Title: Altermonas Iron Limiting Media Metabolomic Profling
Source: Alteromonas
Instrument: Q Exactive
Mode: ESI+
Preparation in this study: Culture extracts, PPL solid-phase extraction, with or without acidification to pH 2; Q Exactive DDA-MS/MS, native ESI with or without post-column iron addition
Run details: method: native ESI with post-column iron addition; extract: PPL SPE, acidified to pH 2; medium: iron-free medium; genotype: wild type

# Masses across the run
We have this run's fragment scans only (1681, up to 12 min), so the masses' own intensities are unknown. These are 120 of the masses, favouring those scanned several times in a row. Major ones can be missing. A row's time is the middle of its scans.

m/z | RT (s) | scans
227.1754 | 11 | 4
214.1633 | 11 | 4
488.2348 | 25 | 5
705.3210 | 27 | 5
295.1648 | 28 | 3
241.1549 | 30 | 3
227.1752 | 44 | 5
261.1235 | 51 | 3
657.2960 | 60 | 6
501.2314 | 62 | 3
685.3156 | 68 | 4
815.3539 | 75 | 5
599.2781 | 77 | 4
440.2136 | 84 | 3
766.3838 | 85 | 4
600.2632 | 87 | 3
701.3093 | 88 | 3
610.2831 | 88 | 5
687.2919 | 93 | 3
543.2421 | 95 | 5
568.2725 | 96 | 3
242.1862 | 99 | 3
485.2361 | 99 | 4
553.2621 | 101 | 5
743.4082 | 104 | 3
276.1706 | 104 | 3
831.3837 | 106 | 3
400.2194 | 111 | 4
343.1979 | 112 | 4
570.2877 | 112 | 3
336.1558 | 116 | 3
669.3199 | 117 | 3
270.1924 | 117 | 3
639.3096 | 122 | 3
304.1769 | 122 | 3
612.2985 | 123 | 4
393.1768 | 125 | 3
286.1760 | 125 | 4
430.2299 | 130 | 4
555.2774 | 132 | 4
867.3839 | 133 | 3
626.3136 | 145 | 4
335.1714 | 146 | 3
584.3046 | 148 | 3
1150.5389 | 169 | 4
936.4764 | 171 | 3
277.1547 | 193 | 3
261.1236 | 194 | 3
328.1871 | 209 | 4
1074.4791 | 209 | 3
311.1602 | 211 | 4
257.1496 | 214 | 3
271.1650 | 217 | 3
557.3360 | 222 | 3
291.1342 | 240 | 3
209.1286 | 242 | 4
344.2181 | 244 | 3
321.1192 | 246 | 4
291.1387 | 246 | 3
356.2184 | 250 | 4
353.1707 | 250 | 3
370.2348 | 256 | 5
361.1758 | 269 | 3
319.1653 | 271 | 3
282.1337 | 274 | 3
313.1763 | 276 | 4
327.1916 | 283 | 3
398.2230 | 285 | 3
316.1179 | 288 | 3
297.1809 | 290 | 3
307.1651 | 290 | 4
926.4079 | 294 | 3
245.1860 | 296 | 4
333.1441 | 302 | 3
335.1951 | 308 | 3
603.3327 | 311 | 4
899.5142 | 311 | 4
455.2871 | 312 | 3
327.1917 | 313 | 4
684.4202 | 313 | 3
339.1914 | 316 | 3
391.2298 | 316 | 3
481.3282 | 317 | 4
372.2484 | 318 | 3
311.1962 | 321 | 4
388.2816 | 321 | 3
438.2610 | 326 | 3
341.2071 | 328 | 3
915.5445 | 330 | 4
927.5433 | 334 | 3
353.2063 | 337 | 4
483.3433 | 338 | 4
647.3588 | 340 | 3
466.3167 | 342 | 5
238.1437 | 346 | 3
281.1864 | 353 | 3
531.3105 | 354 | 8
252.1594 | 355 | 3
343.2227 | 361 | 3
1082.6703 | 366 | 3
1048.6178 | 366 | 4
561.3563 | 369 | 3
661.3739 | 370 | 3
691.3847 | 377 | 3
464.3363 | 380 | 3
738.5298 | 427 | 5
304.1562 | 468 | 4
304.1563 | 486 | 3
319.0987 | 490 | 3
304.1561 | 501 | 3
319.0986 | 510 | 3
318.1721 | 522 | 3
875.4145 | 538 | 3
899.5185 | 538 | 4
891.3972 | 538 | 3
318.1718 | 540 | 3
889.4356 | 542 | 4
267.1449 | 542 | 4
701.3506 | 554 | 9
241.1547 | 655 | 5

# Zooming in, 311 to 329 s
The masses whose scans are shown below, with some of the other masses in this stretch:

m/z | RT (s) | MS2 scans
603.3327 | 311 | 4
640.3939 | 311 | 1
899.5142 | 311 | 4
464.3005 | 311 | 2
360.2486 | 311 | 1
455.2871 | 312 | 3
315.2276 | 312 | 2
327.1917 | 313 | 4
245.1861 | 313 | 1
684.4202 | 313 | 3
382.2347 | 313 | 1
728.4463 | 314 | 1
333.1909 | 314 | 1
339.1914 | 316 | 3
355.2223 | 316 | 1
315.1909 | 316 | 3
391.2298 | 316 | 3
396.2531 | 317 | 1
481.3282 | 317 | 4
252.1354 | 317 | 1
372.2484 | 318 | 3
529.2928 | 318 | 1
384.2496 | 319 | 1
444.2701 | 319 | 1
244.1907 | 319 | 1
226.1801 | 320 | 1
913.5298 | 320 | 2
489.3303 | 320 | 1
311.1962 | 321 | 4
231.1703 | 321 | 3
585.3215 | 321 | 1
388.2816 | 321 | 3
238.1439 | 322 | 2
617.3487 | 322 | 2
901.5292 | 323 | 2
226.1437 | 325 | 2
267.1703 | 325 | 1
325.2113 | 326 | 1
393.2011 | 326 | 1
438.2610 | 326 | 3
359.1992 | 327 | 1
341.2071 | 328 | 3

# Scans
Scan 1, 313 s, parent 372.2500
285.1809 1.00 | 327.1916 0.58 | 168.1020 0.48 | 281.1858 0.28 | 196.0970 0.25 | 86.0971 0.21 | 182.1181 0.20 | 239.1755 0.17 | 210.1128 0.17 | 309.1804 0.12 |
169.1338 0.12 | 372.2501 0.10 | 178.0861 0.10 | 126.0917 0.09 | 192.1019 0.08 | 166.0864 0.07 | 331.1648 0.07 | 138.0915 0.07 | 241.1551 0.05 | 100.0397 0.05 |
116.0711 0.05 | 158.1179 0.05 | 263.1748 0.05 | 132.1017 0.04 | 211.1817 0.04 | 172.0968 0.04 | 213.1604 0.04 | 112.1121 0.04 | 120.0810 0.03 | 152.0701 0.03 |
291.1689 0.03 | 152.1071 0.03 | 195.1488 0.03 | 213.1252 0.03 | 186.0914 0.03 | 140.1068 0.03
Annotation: Ion formula probably C18H34N3O5+. (p = 0.83).
Peaks:
m/z 86.0971 C5H12N+
m/z 100.0397 C4H6NO2+
m/z 116.0711 C5H10NO2+
m/z 126.0917 C7H12NO+
m/z 132.1017 C6H14NO2+
m/z 138.0915 C8H12NO+
m/z 158.1179 C8H16NO2+
m/z 166.0864 C9H12NO2+
m/z 168.1020 C9H14NO2+
m/z 169.1338 C9H17N2O+
m/z 178.0861 C10H12NO2+
m/z 182.1181 C10H16NO2+
m/z 192.1019 C11H14NO2+
m/z 196.0970 C10H14NO3+
m/z 210.1128 C11H16NO3+
m/z 211.1817 C12H23N2O+
m/z 239.1755 C13H23N2O2+
m/z 241.1551 C12H21N2O3+
m/z 263.1748 C15H23N2O2+
m/z 281.1858 C15H25N2O3+ loss of C3H9NO2
m/z 285.1809 C14H25N2O4+ loss of C4H9NO
m/z 309.1804 C16H25N2O4+
m/z 327.1916 C16H27N2O5+ loss of C2H7N
m/z 372.2501 precursor

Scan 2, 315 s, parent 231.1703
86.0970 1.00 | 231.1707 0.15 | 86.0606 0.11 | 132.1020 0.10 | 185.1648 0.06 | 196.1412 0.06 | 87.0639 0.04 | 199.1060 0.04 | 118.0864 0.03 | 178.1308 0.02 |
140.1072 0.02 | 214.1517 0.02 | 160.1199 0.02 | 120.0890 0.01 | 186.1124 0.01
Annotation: Composition C11H23N2O3+; not identified further. (p = 1.00).
Peaks:
m/z 86.0606 C4H8NO+
m/z 86.0970 C5H12N+
m/z 132.1020 C6H14NO2+ loss of C5H9NO
m/z 185.1648 C10H21N2O+ loss of CH2O2
m/z 231.1707 precursor

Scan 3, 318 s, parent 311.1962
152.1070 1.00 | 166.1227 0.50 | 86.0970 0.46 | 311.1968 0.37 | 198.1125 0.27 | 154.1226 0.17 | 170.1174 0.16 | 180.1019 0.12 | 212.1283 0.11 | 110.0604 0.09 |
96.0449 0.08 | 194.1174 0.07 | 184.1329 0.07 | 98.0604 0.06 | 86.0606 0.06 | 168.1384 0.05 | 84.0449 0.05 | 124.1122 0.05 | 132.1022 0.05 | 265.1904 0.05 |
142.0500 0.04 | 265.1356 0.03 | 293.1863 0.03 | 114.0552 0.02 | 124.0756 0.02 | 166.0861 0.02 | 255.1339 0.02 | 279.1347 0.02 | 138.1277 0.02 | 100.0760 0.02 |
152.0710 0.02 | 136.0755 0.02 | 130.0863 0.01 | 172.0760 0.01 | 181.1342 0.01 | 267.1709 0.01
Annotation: Composition C16H27N2O4+; not identified further. (p = 0.98).
Peaks:
m/z 84.0449 C4H6NO+
m/z 86.0606 C4H8NO+
m/z 86.0970 C5H12N+
m/z 96.0449 C5H6NO+
m/z 98.0604 C5H8NO+
m/z 110.0604 C6H8NO+
m/z 124.1122 C8H14N+
m/z 132.1022 C6H14NO2+
m/z 152.1070 C9H14NO+
m/z 154.1226 C9H16NO+
m/z 166.1227 C10H16NO+
m/z 168.1384 C10H18NO+
m/z 170.1174 C9H16NO2+
m/z 180.1019 C10H14NO2+
m/z 184.1329 C10H18NO2+
m/z 194.1174 C11H16NO2+
m/z 198.1125 C10H16NO3+
m/z 212.1283 C11H18NO3+ loss of C5H9NO
m/z 265.1904 C15H25N2O2+ loss of CH2O2
m/z 311.1968 precursor

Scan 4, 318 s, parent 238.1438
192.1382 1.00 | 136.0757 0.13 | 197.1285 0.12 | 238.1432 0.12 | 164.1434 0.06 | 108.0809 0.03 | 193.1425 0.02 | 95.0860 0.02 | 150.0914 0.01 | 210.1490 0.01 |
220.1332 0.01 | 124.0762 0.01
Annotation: C13H20NO3+ fits the precursor's mass; [M+H]+ of C13H19NO3. Structure not assigned.
Peaks:
m/z 136.0757 C8H10NO+
m/z 164.1434 C11H18N+ loss of C2H2O3
m/z 192.1382 C12H18NO+ loss of CH2O2
m/z 238.1432 precursor

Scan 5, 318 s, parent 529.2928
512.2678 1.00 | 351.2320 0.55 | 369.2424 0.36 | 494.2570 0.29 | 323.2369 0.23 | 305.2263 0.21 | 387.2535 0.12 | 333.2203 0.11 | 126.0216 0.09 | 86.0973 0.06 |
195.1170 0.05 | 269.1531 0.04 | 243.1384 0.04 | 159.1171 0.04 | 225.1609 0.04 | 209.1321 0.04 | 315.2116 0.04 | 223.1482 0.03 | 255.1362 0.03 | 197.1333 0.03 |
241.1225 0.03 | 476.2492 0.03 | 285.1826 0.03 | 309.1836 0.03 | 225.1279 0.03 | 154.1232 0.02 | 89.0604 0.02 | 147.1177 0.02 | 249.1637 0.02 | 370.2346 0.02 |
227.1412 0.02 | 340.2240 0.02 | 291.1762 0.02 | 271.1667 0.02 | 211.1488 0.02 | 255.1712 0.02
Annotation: Ion C26H45N2O7S+, likely [M+NH4]+ of C26H41NO7S; structure open. (p = 0.93).
Peaks:
m/z 86.0973 C5H12N+
m/z 126.0216 C2H8NO3S+
m/z 243.1384 C16H19O2+
m/z 387.2535 C24H35O4+
m/z 494.2570 C26H40NO6S+ loss of H2O + NH3
m/z 512.2678 C26H42NO7S+ loss of NH3

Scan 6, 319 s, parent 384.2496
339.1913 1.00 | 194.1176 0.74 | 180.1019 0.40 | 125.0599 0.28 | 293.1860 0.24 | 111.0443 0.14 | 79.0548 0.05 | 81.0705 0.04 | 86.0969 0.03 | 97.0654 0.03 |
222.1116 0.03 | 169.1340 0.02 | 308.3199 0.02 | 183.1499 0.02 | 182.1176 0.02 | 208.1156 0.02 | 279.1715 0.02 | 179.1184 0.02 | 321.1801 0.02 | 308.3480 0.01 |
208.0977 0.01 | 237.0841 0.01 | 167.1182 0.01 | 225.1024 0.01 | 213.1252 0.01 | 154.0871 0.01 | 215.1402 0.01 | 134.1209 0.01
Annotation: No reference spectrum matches. Candidate ion formulas, none certain: C19H34N3O5+ 0.57. Top candidate: [M+H]+ of C19H33N3O5. Assuming C19H34N3O5+: fragment formulas: 339.1913 C17H27N2O5+, 293.1860 C16H25N2O3+, 194.1176 C11H16NO2+, 180.1019 C10H14NO2+, 125.0599 C7H9O2+, 111.0443 C6H7O2+, 79.0548 C6H7+. Mass differences fit C2H7N to 339.1913, C3H9NO2 to 293.1860.

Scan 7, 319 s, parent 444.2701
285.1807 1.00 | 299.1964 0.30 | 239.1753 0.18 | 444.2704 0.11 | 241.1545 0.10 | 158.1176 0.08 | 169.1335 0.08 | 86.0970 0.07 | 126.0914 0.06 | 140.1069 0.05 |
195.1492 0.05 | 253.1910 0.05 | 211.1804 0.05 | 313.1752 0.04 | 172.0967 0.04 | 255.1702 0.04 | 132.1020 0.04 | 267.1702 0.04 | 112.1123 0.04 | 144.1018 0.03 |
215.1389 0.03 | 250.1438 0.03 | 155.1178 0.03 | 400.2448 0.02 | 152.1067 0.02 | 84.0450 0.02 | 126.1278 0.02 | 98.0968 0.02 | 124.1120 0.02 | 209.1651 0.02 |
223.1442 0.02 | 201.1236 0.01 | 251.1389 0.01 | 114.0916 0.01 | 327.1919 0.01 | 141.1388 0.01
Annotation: Ion C21H38N3O7+, likely [M+H]+ of C21H37N3O7; structure open. (p = 0.87).
Peaks:
m/z 86.0970 C5H12N+
m/z 126.0914 C7H12NO+
m/z 140.1069 C8H14NO+
m/z 158.1176 C8H16NO2+
m/z 169.1335 C9H17N2O+
m/z 195.1492 C11H19N2O+
m/z 211.1804 C12H23N2O+
m/z 239.1753 C13H23N2O2+
m/z 241.1545 C12H21N2O3+
m/z 253.1910 C14H25N2O2+
m/z 285.1807 C14H25N2O4+
m/z 299.1964 C15H27N2O4+
m/z 313.1752 C15H25N2O5+
m/z 444.2704 precursor

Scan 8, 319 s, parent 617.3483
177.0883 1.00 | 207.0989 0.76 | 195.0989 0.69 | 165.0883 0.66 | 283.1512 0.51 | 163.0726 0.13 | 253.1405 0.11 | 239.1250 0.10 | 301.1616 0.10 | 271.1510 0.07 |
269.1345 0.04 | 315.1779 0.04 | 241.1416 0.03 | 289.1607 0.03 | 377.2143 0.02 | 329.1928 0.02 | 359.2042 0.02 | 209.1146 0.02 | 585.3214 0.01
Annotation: Ion formula probably C23H45N12O8+. (p = 0.60).
Ranked candidates for C23H44N12O8 [M+H]+:
COCN(COC)c1nc(NCNc2nc(N(COC)COC)nc(N(COC)COC)n2)nc(N(COC)COC)n1: 0.21
something else: 0.79
Peaks:
m/z 163.0726 C6H7N6+
m/z 165.0883 C6H9N6+
m/z 177.0883 C7H9N6+
m/z 195.0989 C7H11N6O+
m/z 207.0989 C8H11N6O+

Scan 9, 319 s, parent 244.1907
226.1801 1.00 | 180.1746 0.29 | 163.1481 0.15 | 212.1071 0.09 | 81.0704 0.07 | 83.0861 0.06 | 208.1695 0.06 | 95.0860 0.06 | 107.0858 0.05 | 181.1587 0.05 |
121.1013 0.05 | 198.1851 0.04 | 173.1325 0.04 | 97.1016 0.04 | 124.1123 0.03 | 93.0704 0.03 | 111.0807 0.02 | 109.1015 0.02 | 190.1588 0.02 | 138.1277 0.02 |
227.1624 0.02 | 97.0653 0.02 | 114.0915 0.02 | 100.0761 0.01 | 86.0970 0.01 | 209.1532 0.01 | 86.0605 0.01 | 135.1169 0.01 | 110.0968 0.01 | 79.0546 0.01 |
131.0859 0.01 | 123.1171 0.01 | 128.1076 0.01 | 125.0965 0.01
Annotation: Ion C13H26NO3+, likely [M+H]+ of C13H25NO3; structure open. (p = 0.98).
Ranked candidates for C13H25NO3 [M+H]+:
13-amino-13-oxotridecanoic acid, NC(=O)CCCCCCCCCCCC(=O)O (in silico): 0.21
something else: 0.79
Peaks:
m/z 81.0704 C6H9+
m/z 83.0861 C6H11+
m/z 95.0860 C7H11+
m/z 97.1016 C7H13+
m/z 107.0858 C8H11+
m/z 121.1013 C9H13+
m/z 163.1481 C12H19+
m/z 173.1325 C13H17+
m/z 180.1746 C12H22N+ loss of CH2O2 + H2O
m/z 181.1587 C12H21O+ loss of CH5NO2
m/z 198.1851 C12H24NO+ loss of CH2O2
m/z 208.1695 C13H22NO+ loss of 2 H2O
m/z 226.1801 C13H24NO2+ loss of H2O

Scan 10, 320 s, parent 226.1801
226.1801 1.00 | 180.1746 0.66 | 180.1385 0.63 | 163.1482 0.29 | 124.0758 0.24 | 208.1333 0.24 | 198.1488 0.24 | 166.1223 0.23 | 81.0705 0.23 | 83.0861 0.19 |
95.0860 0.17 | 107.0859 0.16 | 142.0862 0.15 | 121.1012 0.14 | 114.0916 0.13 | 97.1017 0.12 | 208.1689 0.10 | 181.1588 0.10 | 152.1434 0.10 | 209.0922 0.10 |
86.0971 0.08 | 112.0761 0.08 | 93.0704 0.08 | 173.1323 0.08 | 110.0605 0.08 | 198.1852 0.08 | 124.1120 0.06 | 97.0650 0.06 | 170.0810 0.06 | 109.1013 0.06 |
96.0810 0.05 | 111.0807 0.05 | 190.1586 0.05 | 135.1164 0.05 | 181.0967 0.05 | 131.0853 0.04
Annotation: Appears at about the same time as scan 9, and the two masses fit one molecule, C13H25NO3, as [M+H]+ there and [M+H-H2O]+ here. That would make the ion C13H24NO2+.
Peaks:
m/z 81.0705 C6H9+
m/z 83.0861 C6H11+
m/z 86.0971 C5H12N+
m/z 93.0704 C7H9+
m/z 95.0860 C7H11+
m/z 96.0810 C6H10N+
m/z 97.0650 C6H9O+
m/z 97.1017 C7H13+
m/z 107.0859 C8H11+
m/z 109.1013 C8H13+
m/z 110.0605 C6H8NO+
m/z 111.0807 C7H11O+
m/z 112.0761 C6H10NO+
m/z 114.0916 C6H12NO+
m/z 121.1012 C9H13+
m/z 124.0758 C7H10NO+
m/z 124.1120 C8H14N+
m/z 131.0853 C10H11+
m/z 135.1164 C10H15+ loss of C3H9NO2
m/z 142.0862 C7H12NO2+ loss of C6H12
m/z 152.1434 C10H18N+ loss of C3H6O2
m/z 163.1482 C12H19+ loss of CH5NO2
m/z 166.1223 C10H16NO+ loss of C3H8O
m/z 173.1323 C13H17+ loss of 2 H2O + NH3
m/z 180.1385 C11H18NO+ loss of C2H6O
m/z 180.1746 C12H22N+ loss of CH2O2
m/z 181.1588 C12H21O+ loss of CH3NO
m/z 190.1586 C13H20N+ loss of 2 H2O
m/z 198.1488 C11H20NO2+ loss of C2H4
m/z 198.1852 C12H24NO+ loss of CO
m/z 208.1689 C13H22NO+ loss of H2O
m/z 226.1801 precursor

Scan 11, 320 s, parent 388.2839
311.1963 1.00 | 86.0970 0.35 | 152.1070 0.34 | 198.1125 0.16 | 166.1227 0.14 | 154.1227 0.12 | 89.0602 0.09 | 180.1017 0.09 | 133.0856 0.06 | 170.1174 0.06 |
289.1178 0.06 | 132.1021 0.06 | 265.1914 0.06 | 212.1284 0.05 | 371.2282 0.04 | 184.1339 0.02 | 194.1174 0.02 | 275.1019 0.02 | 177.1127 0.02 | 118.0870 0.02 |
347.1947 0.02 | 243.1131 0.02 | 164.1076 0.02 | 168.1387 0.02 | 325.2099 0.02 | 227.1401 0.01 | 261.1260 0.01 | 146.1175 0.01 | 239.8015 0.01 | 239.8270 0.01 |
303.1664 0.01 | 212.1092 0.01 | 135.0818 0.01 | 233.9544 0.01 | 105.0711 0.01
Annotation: Ion formula probably C24H38NO3+. This ion alone may not settle the call. (p = 0.56).
Peaks:
m/z 86.0970 C5H12N+
m/z 132.1021 C6H14NO2+
m/z 152.1070 C9H14NO+
m/z 154.1227 C9H16NO+
m/z 166.1227 C10H16NO+
m/z 170.1174 C9H16NO2+
m/z 180.1017 C10H14NO2+
m/z 198.1125 C10H16NO3+
m/z 212.1284 C11H18NO3+

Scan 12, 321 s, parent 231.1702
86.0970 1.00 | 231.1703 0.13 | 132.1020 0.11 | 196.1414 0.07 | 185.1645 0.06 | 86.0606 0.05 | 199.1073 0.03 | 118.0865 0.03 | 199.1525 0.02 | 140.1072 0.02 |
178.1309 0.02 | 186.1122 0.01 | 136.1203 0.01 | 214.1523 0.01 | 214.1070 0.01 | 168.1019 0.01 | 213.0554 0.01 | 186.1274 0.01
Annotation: Tentatively H-Ile-Val-OH, CCC(C)C(N)C(=O)NC(C(=O)O)C(C)C or a related isomer (C11H22N2O3, [M+H]+). (p = 0.55).
Ranked candidates for C11H22N2O3 [M+H]+:
H-Ile-Val-OH, CCC(C)C(N)C(=O)NC(C(=O)O)C(C)C: 0.25
Leucylvaline, CC(C)CC(N)C(=O)NC(C(=O)O)C(C)C: 0.06
something else: 0.69
Peaks:
m/z 86.0606 C4H8NO+
m/z 86.0970 C5H12N+
m/z 132.1020 C6H14NO2+ loss of C5H9NO
m/z 185.1645 C10H21N2O+ loss of CH2O2
m/z 231.1703 precursor

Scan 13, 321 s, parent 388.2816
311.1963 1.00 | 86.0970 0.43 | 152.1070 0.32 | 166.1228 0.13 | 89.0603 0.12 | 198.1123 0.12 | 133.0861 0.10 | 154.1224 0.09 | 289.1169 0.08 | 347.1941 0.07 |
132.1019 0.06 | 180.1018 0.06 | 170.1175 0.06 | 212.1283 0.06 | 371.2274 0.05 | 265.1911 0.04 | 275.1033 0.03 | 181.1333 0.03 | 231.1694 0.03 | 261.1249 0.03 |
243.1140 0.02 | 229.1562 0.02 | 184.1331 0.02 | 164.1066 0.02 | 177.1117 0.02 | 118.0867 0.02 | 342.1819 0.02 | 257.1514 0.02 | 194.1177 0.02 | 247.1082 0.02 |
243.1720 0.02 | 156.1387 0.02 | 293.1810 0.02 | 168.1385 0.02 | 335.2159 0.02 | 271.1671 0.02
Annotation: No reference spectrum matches. Candidate ion formulas, none certain: C19H38N3O5+ 0.08. Small ions: 133.0861 C6H13O3+, 89.0603 C4H9O2+, 86.0970 C5H12N+.

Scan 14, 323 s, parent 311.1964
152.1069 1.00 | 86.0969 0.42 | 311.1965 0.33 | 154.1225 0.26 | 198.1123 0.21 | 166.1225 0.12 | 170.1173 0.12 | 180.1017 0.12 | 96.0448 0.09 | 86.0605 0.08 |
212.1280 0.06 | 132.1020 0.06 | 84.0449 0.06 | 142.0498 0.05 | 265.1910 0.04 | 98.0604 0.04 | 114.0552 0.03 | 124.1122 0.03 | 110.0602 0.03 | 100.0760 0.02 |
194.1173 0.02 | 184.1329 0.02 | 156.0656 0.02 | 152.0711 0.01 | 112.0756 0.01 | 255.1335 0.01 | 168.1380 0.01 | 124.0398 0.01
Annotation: Composition C16H27N2O4+; not identified further. (p = 0.98).
Peaks:
m/z 84.0449 C4H6NO+
m/z 86.0605 C4H8NO+
m/z 86.0969 C5H12N+
m/z 96.0448 C5H6NO+
m/z 132.1020 C6H14NO2+
m/z 142.0498 C6H8NO3+
m/z 152.1069 C9H14NO+
m/z 154.1225 C9H16NO+
m/z 166.1225 C10H16NO+
m/z 170.1173 C9H16NO2+
m/z 180.1017 C10H14NO2+
m/z 198.1123 C10H16NO3+
m/z 212.1280 C11H18NO3+ loss of C5H9NO
m/z 265.1910 C15H25N2O2+ loss of CH2O2
m/z 311.1965 precursor

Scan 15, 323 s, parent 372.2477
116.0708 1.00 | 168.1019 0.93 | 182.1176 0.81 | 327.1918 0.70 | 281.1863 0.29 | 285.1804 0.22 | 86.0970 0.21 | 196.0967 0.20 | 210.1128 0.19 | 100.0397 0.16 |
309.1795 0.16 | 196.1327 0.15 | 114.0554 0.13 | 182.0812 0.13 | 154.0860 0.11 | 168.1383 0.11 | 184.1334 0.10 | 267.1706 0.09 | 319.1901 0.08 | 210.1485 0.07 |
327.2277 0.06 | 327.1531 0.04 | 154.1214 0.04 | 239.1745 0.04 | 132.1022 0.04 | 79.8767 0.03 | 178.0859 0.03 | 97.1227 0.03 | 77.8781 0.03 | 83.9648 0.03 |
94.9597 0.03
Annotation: Ion formula probably C18H34N3O5+. (p = 0.83).
Peaks:
m/z 86.0970 C5H12N+
m/z 100.0397 C4H6NO2+
m/z 114.0554 C5H8NO2+
m/z 116.0708 C5H10NO2+
m/z 154.0860 C8H12NO2+
m/z 168.1019 C9H14NO2+
m/z 168.1383 C10H18NO+
m/z 182.0812 C9H12NO3+
m/z 182.1176 C10H16NO2+
m/z 184.1334 C10H18NO2+
m/z 196.0967 C10H14NO3+
m/z 196.1327 C11H18NO2+
m/z 210.1128 C11H16NO3+
m/z 210.1485 C12H20NO2+
m/z 267.1706 C14H23N2O3+
m/z 281.1863 C15H25N2O3+ loss of C3H9NO2
m/z 285.1804 C14H25N2O4+ loss of C4H9NO
m/z 309.1795 C16H25N2O4+
m/z 327.1918 C16H27N2O5+ loss of C2H7N
m/z 327.2277 C17H31N2O4+ loss of CH3NO

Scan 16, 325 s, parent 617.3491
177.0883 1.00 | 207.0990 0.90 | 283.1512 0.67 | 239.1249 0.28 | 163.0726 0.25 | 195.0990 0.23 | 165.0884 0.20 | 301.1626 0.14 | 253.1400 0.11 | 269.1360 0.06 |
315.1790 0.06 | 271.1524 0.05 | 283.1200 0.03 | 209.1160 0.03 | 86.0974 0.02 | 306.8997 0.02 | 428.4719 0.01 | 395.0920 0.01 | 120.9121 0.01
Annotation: Ion formula probably C23H45N12O8+. (p = 0.60).
Ranked candidates for C23H44N12O8 [M+H]+:
COCN(COC)c1nc(NCNc2nc(N(COC)COC)nc(N(COC)COC)n2)nc(N(COC)COC)n1: 0.21
something else: 0.79
Peaks:
m/z 163.0726 C6H7N6+
m/z 165.0884 C6H9N6+
m/z 177.0883 C7H9N6+
m/z 195.0990 C7H11N6O+
m/z 207.0990 C8H11N6O+
m/z 271.1524 C10H19N6O3+

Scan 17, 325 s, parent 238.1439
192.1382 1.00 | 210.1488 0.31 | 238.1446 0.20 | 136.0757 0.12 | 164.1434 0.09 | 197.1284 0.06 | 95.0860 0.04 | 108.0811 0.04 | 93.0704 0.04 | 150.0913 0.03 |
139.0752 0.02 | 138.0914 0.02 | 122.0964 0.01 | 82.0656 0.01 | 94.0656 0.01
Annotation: Ion formula probably C13H20NO3+. The call may need more than this one scan. (p = 0.79).
Peaks:
m/z 95.0860 C7H11+
m/z 136.0757 C8H10NO+
m/z 164.1434 C11H18N+ loss of C2H2O3
m/z 192.1382 C12H18NO+ loss of CH2O2
m/z 210.1488 C12H20NO2+ loss of CO
m/z 238.1446 precursor

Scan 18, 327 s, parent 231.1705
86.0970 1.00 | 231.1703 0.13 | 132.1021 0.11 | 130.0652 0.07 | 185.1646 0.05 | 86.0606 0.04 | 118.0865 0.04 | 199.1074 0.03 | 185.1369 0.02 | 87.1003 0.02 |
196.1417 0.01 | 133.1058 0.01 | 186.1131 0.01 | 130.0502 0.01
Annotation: Tentatively H-Ile-Val-OH, CCC(C)C(N)C(=O)NC(C(=O)O)C(C)C or a related isomer (C11H22N2O3, [M+H]+). (p = 0.55).
Ranked candidates for C11H22N2O3 [M+H]+:
H-Ile-Val-OH, CCC(C)C(N)C(=O)NC(C(=O)O)C(C)C: 0.25
Leucylvaline, CC(C)CC(N)C(=O)NC(C(=O)O)C(C)C: 0.06
something else: 0.69
Peaks:
m/z 86.0606 C4H8NO+
m/z 86.0970 C5H12N+
m/z 132.1021 C6H14NO2+ loss of C5H9NO
m/z 185.1646 C10H21N2O+ loss of CH2O2
m/z 231.1703 precursor

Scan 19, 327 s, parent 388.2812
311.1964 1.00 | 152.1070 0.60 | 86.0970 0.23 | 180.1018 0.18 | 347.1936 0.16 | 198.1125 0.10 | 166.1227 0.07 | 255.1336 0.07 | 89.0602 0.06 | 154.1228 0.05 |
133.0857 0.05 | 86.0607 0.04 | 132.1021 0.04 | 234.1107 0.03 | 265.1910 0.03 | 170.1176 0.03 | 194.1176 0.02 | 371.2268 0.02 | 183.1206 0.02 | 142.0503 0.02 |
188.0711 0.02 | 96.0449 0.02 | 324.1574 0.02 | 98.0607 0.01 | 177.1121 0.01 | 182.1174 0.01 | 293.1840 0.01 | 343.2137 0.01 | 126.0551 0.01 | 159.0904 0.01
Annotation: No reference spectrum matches. Candidate ion formulas, none certain: C19H38N3O5+ 0.25. Small ions: 89.0602 C4H9O2+, 86.0970 C5H12N+.

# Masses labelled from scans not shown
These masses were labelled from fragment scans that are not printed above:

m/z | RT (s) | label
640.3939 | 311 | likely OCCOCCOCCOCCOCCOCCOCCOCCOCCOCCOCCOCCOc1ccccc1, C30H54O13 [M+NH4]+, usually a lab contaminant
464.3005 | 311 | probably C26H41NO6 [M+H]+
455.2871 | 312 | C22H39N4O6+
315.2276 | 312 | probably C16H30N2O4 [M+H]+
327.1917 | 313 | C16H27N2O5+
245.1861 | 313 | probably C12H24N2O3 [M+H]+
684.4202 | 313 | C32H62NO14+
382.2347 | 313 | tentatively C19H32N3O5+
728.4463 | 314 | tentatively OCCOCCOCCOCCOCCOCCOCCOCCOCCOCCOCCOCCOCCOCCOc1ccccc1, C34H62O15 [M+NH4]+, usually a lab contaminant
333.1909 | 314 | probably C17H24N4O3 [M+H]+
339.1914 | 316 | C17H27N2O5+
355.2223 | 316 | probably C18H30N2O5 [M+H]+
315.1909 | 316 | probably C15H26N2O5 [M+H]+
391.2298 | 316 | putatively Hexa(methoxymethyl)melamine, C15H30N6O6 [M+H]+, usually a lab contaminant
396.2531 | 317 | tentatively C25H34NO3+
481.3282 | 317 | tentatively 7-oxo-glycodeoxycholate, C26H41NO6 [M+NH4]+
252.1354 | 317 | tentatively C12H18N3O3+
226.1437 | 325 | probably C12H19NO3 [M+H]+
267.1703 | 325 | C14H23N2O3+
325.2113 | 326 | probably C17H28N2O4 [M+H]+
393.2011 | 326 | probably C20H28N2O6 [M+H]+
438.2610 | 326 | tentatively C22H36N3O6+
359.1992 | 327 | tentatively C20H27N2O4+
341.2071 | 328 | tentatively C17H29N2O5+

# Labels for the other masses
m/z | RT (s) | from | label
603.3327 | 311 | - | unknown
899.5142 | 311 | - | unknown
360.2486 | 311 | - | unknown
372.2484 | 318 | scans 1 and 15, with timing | probably [M+NH4]+ of the molecule that gives 355.2223 (C18H30N2O5)
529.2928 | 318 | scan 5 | probably C26H41NO7S [M+NH4]+
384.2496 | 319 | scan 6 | unknown
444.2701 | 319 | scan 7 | probably C21H37N3O7 [M+H]+
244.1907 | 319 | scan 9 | probably C13H25NO3 [M+H]+
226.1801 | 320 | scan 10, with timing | probably [M+H-H2O]+ of the molecule that gives 244.1907 (C13H25NO3)
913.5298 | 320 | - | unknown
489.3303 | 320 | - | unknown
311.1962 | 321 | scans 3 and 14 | C16H27N2O4+
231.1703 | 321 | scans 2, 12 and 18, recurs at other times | tentatively H-Ile-Val-OH or an isomer, C11H22N2O3 [M+H]+ (perhaps background, or a peak's tail)
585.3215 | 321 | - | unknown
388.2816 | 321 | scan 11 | tentatively C24H38NO3+
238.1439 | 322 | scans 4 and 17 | probably C13H19NO3 [M+H]+
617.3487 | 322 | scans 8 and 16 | tentatively C23H45N12O8+
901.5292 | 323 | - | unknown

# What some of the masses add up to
- At 316 s, 2 masses probably come from one molecule, C18H30N2O5: 355.2223 [M+H]+ and 372.2484 [M+NH4]+.
- At 319 s, 2 masses probably come from one molecule, C13H25NO3: 244.1907 [M+H]+ and 226.1801 [M+H-H2O]+.